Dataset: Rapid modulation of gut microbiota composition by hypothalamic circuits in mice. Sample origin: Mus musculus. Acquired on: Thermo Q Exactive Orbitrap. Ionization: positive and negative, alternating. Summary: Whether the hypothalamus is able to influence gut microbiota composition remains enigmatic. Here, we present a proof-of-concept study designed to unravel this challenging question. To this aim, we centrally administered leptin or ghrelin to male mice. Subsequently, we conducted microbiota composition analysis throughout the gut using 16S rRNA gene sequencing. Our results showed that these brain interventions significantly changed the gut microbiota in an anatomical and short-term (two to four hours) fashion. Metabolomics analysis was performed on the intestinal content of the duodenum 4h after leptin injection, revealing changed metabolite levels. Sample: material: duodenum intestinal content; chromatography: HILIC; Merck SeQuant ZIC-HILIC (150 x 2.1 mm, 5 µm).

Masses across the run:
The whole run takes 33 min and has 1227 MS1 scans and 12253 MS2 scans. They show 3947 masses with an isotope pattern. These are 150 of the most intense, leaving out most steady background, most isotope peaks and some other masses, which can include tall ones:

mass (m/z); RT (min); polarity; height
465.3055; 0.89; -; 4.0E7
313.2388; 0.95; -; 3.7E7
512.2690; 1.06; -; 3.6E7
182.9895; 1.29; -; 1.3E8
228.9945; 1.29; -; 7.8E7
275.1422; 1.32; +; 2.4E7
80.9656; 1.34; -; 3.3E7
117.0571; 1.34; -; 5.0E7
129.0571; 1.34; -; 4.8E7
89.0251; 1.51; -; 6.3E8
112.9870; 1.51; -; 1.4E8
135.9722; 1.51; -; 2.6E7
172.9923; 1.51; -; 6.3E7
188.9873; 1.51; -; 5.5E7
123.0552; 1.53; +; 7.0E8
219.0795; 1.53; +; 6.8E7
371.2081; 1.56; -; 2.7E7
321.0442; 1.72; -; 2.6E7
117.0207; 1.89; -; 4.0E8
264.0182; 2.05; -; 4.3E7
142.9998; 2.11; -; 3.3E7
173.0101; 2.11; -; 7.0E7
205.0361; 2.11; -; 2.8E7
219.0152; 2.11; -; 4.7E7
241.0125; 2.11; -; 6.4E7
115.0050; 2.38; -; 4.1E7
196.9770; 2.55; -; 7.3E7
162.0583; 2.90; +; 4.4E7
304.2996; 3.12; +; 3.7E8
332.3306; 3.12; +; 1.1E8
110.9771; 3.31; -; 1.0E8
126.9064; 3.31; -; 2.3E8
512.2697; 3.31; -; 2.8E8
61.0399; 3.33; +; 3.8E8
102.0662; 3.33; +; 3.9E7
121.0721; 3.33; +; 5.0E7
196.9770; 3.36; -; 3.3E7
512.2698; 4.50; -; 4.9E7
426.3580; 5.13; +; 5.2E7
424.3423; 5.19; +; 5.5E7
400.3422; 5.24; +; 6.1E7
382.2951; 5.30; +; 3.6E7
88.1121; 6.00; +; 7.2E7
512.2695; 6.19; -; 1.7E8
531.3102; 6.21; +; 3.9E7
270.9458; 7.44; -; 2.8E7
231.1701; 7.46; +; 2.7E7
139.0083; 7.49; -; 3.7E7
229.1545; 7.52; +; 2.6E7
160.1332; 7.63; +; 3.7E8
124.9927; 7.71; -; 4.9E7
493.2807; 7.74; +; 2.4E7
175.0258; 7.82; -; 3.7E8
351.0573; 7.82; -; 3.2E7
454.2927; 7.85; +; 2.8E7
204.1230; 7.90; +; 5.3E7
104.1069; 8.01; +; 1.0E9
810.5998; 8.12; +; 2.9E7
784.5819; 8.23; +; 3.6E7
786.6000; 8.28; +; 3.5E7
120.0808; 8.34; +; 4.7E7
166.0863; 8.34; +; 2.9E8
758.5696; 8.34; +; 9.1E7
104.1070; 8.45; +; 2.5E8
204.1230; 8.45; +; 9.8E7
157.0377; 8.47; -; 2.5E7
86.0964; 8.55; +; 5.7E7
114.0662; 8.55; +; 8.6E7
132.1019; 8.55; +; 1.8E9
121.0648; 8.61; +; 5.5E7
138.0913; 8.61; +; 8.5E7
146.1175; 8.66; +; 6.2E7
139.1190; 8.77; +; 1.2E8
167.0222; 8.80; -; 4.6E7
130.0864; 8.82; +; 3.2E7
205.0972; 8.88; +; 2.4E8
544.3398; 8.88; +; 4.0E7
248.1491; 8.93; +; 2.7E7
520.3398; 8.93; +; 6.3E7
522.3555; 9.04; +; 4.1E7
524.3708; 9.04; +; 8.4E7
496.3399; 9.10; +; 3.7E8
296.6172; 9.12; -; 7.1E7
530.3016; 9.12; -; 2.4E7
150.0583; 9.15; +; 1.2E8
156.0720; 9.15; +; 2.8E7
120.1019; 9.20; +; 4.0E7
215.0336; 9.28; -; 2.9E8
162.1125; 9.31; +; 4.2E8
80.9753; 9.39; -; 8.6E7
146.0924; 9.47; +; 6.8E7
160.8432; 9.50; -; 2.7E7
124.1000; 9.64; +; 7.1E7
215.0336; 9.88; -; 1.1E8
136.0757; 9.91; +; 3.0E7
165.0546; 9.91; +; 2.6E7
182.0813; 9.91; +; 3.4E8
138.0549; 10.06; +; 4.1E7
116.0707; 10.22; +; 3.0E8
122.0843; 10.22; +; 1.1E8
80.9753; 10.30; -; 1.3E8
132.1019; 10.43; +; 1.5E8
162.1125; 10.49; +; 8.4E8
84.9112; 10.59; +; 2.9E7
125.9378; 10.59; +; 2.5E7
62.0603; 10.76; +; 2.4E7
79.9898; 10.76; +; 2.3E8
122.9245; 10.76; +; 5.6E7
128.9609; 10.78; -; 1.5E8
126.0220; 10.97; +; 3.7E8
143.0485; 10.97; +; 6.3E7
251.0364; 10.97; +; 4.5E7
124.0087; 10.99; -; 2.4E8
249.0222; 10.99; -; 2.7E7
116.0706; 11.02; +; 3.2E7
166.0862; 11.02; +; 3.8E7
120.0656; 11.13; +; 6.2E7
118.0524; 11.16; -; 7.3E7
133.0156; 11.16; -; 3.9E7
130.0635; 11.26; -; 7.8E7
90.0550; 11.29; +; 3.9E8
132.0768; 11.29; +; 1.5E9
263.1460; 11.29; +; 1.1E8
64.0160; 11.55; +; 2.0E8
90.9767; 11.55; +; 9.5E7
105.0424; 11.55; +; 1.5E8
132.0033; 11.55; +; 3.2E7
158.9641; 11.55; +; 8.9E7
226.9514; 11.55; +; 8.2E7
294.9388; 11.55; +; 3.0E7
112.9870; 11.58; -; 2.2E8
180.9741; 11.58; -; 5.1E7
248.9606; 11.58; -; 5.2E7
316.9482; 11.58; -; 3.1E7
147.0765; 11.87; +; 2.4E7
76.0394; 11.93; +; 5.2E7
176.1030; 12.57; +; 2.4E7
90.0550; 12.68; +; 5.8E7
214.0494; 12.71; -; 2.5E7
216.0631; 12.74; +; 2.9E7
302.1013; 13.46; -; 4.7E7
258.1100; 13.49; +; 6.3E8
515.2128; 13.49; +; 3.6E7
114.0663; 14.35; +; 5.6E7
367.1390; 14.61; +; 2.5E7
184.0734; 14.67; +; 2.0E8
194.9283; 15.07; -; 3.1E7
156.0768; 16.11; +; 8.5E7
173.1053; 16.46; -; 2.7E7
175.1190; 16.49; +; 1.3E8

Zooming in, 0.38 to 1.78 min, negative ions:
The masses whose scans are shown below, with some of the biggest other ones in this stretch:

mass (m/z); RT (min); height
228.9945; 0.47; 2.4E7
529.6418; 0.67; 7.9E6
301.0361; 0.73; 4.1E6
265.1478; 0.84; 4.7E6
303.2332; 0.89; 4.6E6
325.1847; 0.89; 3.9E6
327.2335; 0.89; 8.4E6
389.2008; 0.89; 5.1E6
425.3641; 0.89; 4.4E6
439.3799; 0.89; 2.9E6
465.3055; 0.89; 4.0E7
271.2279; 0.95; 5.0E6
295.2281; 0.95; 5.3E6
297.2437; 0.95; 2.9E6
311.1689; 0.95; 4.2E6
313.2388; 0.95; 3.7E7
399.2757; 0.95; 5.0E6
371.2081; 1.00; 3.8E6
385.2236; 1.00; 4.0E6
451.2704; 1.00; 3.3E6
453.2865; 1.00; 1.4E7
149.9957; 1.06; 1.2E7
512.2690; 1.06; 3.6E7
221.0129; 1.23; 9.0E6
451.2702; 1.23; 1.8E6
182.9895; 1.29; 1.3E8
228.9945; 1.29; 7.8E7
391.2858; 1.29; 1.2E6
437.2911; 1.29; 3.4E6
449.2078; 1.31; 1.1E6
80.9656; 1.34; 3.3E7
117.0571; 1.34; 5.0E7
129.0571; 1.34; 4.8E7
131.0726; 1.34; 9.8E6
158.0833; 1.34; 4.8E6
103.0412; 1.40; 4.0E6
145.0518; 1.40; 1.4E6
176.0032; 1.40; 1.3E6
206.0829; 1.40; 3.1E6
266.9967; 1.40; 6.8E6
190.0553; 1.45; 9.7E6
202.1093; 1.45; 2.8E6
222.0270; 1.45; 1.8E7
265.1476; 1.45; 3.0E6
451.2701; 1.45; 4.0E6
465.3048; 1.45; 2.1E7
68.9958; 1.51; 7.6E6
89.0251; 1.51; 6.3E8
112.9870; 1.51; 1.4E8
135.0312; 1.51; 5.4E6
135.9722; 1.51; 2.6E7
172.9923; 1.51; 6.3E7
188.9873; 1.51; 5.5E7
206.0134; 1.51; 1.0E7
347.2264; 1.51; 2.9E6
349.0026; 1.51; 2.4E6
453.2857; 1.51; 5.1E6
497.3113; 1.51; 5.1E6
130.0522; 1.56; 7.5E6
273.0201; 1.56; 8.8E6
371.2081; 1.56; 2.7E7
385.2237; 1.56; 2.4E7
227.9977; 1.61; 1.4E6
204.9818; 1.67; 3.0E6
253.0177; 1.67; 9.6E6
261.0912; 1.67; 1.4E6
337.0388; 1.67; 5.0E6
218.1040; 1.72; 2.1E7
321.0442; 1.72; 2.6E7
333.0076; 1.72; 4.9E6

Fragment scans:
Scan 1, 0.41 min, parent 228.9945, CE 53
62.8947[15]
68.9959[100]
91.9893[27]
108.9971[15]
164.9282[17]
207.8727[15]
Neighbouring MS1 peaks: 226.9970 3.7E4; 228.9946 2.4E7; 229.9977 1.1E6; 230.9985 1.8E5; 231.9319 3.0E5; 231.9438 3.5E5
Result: Ion formula C4H3F6O4-; adduct and structure open. Class: Organooxygen compounds. This scan alone may not settle the call.
Peak formulas, by exact mass: 68.9959 CF3-

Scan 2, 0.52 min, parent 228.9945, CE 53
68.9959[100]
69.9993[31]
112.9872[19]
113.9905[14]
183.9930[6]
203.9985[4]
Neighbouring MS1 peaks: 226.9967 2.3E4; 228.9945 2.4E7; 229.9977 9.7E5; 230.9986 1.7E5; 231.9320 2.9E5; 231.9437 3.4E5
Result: Ion formula C4H3F6O4-; adduct and structure open. Class: Organooxygen compounds. This scan alone may not settle the call.
Peak formulas, by exact mass: 68.9959 CF3-

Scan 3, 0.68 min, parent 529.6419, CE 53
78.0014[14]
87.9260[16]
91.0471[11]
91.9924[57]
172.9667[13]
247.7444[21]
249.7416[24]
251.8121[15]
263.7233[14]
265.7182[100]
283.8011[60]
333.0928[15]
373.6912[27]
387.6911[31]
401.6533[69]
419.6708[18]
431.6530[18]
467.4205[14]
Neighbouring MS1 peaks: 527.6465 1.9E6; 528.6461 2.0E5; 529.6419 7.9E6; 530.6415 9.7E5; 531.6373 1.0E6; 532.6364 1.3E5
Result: Likely inorganic or metal-containing ion.

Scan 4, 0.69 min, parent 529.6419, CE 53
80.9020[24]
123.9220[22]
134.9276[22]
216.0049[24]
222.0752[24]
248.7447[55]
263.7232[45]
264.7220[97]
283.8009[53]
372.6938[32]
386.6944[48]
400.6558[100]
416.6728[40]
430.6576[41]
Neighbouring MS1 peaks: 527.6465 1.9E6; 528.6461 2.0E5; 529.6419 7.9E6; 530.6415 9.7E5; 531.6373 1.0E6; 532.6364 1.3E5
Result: Likely inorganic or metal-containing ion.

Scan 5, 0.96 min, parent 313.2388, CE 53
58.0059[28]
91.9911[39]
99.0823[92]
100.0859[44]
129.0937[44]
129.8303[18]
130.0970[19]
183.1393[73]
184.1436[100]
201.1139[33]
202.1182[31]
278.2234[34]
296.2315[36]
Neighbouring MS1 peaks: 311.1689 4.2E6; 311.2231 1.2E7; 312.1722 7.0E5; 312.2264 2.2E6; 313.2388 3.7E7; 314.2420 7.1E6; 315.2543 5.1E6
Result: Ion formula C18H33O4-; adduct and structure open.

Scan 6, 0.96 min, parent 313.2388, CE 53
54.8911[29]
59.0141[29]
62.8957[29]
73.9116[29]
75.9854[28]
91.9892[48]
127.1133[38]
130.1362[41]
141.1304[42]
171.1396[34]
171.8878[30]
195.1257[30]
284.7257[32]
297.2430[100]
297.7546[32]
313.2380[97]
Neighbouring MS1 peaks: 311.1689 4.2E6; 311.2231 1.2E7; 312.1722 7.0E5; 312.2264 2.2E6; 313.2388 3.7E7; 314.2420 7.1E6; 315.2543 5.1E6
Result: Best ion formula, uncertain: C18H33O4-. This scan alone may not settle the call.

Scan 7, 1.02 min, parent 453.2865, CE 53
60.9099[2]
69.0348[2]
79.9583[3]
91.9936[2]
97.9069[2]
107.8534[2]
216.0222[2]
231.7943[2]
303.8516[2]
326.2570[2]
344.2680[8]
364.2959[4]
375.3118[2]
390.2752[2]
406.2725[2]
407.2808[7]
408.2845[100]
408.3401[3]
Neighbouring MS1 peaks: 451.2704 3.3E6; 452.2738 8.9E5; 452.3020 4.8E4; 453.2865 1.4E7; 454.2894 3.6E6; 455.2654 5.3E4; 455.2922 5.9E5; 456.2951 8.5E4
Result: Best ion formula, uncertain: C25H41O7-.

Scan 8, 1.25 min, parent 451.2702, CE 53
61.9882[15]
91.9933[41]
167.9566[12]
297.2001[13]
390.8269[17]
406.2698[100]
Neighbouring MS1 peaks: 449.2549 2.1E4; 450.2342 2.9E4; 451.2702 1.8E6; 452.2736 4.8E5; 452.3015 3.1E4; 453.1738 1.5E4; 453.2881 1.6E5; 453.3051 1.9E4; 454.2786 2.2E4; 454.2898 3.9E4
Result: Ion formula C25H39O7-; adduct and structure open. This scan alone may not settle the call.

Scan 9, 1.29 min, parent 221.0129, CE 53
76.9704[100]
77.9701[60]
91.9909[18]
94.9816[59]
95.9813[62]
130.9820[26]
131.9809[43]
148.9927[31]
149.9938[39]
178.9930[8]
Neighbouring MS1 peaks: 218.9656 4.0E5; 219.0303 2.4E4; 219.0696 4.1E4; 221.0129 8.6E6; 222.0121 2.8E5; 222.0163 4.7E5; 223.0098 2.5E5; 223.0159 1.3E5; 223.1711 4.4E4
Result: Likely inorganic or metal-containing ion.

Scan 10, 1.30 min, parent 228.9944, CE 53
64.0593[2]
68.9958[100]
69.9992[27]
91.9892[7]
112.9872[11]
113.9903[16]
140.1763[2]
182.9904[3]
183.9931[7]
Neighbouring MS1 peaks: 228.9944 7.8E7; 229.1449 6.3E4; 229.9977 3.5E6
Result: Ion formula C4H3F6O4-; adduct and structure open. Class: Organooxygen compounds. This scan alone may not settle the call.
Peak formulas, by exact mass: 68.9958 CF3-

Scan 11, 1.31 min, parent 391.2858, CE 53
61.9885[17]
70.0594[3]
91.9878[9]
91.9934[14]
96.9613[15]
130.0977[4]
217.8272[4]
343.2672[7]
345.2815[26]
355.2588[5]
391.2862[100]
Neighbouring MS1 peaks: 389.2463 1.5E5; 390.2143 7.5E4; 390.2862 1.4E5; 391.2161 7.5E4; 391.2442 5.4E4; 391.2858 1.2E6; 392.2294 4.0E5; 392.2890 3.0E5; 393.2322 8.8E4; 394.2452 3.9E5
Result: Ion formula C24H39O4-; adduct and structure open. This scan alone may not settle the call.

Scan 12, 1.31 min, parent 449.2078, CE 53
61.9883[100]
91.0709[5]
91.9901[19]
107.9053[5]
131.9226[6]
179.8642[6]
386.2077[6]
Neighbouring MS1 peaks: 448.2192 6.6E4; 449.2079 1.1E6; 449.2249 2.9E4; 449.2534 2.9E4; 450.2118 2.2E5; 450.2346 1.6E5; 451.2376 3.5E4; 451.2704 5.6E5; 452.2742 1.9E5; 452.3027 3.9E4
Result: Candidate ion formulas, none certain: C26H29N2O5- 0.38.

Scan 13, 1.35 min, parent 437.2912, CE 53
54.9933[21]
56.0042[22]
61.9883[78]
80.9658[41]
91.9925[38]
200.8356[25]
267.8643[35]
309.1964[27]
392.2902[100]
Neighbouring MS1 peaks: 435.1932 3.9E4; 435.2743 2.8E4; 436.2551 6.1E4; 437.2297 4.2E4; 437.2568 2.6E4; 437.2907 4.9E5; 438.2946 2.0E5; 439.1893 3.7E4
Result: Ion formula C25H41O6-; adduct and structure open. This scan alone may not settle the call. Much of the strong signal is not assigned to this ion.

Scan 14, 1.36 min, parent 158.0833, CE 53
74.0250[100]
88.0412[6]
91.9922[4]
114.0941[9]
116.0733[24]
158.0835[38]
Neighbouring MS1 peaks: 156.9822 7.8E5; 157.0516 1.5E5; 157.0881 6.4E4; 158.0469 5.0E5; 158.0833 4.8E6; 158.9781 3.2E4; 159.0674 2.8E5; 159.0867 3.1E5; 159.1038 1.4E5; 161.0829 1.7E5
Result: Losses from the precursor: C2H2O to 116.0733. By mass alone: 74.0250 C2H4NO2-. Often a marker: 74.0250 (glycinate); isomers are possible.

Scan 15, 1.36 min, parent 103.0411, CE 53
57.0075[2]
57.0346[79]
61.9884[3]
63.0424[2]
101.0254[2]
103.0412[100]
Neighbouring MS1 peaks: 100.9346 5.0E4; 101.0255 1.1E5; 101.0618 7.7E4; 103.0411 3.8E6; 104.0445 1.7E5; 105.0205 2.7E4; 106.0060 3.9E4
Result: Losses from the precursor: CH2O2 to 57.0346. By mass alone: 57.0346 C3H5O-.

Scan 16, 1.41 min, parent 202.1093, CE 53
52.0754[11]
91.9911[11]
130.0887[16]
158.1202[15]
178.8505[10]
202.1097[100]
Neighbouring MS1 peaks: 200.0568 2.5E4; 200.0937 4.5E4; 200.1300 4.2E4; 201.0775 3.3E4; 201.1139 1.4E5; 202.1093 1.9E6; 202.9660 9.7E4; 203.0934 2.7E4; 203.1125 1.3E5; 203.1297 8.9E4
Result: Best ion formula, uncertain: C9H16NO4-. This scan alone may not settle the call.

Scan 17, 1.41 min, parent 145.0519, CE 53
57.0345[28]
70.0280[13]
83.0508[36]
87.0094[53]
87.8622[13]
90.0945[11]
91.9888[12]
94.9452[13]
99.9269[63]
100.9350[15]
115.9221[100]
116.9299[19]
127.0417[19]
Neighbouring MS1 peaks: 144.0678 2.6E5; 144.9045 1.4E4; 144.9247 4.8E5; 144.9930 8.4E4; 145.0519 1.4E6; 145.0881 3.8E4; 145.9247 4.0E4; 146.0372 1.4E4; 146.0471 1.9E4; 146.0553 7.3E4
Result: Losses from the precursor: H2O to 127.0417. By mass alone: 57.0345 C3H5O-.

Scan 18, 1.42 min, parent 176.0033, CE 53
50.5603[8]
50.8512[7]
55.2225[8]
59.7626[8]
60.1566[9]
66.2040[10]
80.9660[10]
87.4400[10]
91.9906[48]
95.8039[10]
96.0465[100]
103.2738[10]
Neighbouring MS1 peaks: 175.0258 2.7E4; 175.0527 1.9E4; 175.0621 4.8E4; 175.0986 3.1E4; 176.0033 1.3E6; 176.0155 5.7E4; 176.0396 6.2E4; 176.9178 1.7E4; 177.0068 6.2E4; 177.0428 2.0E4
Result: Ion C5H6NO4S-, likely [M-H]- of C5H7NO4S; structure open.
Peak formulas, by exact mass: 80.9660 HO3S- loss of C5H5NO | 96.0465 C5H6NO- loss of SO3

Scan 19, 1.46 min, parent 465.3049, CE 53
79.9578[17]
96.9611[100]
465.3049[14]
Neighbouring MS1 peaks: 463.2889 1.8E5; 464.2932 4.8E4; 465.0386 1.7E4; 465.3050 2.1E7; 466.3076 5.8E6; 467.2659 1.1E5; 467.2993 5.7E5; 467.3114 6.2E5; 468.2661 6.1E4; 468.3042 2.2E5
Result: Likely cholesterol sulfate, CC(C)CCCC(C)C1CCC2C3CC=C4CC(OS(=O)(=O)O)CCC4(C)C3CCC12C or a close isomer (C27H46O4S, [M-H]-). Class: Steroids and steroid derivatives. This scan alone may not settle the call.
Possible structures for C27H46O4S [M-H]- (probability): cholesterol sulfate, CC(C)CCCC(C)C1CCC2C3CC=C4CC(OS(=O)(=O)O)CCC4(C)C3CCC12C (0.42) | none of these (0.58)
Peak formulas, by exact mass: 96.9611 HO4S- | 465.3049 C27H45O4S- (precursor)

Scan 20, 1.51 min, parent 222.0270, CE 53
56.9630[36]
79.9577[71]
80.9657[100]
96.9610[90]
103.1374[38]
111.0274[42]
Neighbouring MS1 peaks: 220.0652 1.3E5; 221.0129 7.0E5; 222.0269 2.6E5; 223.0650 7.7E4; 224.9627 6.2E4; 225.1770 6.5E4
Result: Likely inorganic or metal-containing ion.

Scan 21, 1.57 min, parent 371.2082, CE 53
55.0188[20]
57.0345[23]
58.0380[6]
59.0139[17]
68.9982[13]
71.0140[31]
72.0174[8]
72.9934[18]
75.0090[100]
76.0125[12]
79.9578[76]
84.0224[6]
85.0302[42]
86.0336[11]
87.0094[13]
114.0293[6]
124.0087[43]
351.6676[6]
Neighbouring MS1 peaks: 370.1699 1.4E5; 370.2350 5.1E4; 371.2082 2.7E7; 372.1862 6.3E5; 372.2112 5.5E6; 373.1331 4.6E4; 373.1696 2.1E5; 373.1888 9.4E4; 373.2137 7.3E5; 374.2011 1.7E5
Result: Best ion formula, uncertain: C19H31O7-. This scan alone may not settle the call.
Peak formulas, by exact mass: 55.0188 C3H3O- | 57.0345 C3H5O- | 59.0139 C2H3O2- | 68.9982 C3HO2- | 71.0140 C3H3O2- | 72.9934 C2HO3- | 75.0090 C2H3O3- | 85.0302 C4H5O2- | 87.0094 C3H3O3-

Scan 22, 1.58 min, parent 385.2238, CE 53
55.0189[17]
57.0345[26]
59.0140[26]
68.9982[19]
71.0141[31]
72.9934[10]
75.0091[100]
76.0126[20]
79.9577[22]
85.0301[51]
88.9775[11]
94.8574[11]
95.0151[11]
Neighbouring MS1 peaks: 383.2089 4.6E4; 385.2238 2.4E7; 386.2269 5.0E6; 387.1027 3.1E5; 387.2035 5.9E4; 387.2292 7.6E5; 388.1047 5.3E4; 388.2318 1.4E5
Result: Best ion formula, uncertain: C20H33O7-.
Peak formulas, by exact mass: 55.0189 C3H3O- | 57.0345 C3H5O- | 59.0140 C2H3O2- | 68.9982 C3HO2- | 71.0141 C3H3O2- | 72.9934 C2HO3- | 75.0091 C2H3O3- | 85.0301 C4H5O2-

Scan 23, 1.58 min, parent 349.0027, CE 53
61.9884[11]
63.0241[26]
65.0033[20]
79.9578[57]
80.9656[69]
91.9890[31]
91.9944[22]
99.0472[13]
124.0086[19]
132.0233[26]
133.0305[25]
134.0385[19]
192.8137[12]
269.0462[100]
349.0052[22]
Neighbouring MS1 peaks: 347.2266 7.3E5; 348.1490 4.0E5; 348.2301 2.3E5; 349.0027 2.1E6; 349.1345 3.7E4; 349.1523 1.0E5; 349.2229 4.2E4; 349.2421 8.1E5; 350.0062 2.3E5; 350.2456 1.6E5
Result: Best ion formula, uncertain: C15H9O8S-. The call may need more than this one scan.
Peak formulas, by exact mass: 63.0241 C5H3- | 65.0033 C4HO- | 80.9656 HO3S- | 133.0305 C8H5O2- | 269.0462 C15H9O5- loss of SO3 | 349.0052 C15H9O8S- (precursor)

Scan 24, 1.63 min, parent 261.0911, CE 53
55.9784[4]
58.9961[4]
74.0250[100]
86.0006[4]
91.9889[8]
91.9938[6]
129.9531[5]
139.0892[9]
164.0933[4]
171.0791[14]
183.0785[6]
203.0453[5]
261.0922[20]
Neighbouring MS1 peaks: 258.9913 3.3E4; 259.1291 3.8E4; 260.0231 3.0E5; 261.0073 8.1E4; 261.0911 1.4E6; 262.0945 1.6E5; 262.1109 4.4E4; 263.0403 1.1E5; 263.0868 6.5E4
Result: Candidate ion formulas, none certain: C10H17N2O4S- 0.21. By mass alone: 74.0250 C2H4NO2-. Often a marker: 74.0250 (glycinate); isomers are possible.

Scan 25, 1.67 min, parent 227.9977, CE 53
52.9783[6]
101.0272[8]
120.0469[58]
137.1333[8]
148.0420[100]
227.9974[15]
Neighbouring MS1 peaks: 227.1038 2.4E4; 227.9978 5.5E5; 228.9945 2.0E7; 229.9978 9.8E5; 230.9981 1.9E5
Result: Losses from the precursor: SO3 to 148.0420.

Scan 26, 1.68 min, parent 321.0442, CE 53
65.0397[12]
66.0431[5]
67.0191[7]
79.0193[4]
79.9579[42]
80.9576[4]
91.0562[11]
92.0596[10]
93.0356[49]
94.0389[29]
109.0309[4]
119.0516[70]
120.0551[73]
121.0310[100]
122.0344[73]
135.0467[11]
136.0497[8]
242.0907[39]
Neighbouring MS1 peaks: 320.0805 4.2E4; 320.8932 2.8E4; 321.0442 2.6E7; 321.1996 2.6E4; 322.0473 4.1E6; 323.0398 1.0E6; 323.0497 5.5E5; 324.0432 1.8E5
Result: Ion C15H13O6S-, likely [M-H]- of C15H14O6S; structure open.

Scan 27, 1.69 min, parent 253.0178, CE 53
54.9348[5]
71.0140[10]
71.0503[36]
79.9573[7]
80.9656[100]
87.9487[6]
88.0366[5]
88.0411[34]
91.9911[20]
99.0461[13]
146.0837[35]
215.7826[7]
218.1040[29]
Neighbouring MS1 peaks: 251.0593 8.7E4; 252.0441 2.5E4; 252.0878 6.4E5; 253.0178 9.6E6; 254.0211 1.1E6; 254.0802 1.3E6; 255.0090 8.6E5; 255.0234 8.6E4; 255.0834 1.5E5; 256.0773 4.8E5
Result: [M-H]- of C11H10O5S; best candidate, uncertain: menadione sulfonic acid, CC1(S(=O)(=O)O)CC(=O)c2ccccc2C1=O.

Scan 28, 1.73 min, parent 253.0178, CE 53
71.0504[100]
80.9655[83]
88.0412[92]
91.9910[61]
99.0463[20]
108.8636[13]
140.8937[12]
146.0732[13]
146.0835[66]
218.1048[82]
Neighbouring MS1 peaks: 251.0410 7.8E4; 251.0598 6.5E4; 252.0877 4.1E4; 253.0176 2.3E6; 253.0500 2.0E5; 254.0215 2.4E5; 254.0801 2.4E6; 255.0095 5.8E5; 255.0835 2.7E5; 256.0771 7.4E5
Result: Ion formula C11H9O5S-; adduct and structure open. Much of the strong signal is not assigned to this ion.

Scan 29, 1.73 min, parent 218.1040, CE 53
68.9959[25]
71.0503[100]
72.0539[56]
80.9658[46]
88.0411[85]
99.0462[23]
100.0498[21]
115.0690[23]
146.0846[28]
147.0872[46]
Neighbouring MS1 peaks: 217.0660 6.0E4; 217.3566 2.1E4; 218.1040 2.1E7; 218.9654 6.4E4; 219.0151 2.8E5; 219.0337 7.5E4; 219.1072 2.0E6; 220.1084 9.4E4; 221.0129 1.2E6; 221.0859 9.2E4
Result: [M-H]- of C9H17NO5; best candidate, uncertain: pantothenic acid, CC(C)(CO)C(O)C(=O)NCCC(=O)O. Much of the strong signal is not assigned to this ion.

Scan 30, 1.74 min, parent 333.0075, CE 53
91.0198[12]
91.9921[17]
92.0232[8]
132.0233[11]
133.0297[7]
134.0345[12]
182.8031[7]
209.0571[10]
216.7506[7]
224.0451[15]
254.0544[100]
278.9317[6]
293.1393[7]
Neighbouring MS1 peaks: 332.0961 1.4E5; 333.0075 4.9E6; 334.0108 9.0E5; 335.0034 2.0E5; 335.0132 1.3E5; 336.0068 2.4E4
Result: Ion formula C15H9O7S-; adduct and structure open. This scan alone may not settle the call. Much of the strong signal is not assigned to this ion.

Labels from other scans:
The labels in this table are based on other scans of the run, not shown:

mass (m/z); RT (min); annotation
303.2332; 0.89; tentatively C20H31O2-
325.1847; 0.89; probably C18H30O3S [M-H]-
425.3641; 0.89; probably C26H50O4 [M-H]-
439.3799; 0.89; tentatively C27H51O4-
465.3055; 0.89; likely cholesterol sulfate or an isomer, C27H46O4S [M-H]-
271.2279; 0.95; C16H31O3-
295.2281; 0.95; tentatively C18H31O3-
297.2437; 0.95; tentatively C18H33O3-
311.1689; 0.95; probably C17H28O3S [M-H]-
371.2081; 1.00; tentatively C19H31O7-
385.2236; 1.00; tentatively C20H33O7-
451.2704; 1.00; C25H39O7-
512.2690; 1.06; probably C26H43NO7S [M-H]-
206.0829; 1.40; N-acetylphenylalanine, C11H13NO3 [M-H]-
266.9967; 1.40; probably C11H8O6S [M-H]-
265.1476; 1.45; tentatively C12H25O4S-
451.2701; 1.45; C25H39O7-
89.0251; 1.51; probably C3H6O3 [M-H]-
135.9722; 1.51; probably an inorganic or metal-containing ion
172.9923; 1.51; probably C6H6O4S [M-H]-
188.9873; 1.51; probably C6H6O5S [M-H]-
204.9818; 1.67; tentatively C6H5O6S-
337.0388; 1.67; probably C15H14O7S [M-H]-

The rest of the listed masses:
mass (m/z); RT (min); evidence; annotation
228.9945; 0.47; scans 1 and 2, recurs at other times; probably C4H3F6O4- (perhaps background, or a peak's tail)
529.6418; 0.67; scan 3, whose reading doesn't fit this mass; no label
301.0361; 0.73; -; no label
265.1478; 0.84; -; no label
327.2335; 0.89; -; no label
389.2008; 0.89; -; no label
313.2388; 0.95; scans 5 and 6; probably C18H33O4-
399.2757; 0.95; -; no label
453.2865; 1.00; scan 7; tentatively C25H41O7-
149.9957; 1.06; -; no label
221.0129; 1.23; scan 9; probably an inorganic or metal-containing ion
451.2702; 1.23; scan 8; probably C25H39O7-
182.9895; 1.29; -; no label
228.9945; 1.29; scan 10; probably C4H3F6O4-
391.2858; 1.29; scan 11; probably C24H39O4-
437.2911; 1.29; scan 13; probably C25H41O6- (the spectrum may be mixed)
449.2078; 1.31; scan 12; no label
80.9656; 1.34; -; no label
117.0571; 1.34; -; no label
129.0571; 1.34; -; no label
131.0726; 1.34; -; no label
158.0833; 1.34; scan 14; no label
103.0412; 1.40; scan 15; no label
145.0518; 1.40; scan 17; no label
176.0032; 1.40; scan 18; probably C5H7NO4S [M-H]-
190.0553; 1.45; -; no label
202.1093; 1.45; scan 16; tentatively C9H16NO4-
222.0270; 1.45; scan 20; probably an inorganic or metal-containing ion
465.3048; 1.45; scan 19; likely cholesterol sulfate or an isomer, C27H46O4S [M-H]-
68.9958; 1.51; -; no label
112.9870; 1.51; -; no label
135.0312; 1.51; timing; probably [M+HCOO]- of the molecule that gives 89.0251 (C3H6O3)
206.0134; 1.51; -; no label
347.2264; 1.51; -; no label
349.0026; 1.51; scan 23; tentatively C15H9O8S-
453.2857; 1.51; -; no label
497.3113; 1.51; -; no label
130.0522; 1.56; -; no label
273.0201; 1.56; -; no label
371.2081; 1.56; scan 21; tentatively C19H31O7-
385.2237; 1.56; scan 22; tentatively C20H33O7-
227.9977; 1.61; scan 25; no label
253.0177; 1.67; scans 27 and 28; tentatively menadione sulfonic acid, C11H10O5S [M-H]-
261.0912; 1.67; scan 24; no label
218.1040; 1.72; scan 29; tentatively pantothenic acid, C9H17NO5 [M-H]- (the spectrum may be mixed)
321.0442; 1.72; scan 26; probably C15H14O6S [M-H]-
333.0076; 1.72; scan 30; probably C15H9O7S- (the spectrum may be mixed)

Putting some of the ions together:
- At 1.51 min, 2 masses probably come from one molecule, C3H6O3: 89.0251 [M-H]- and 135.0312 [M+HCOO]-.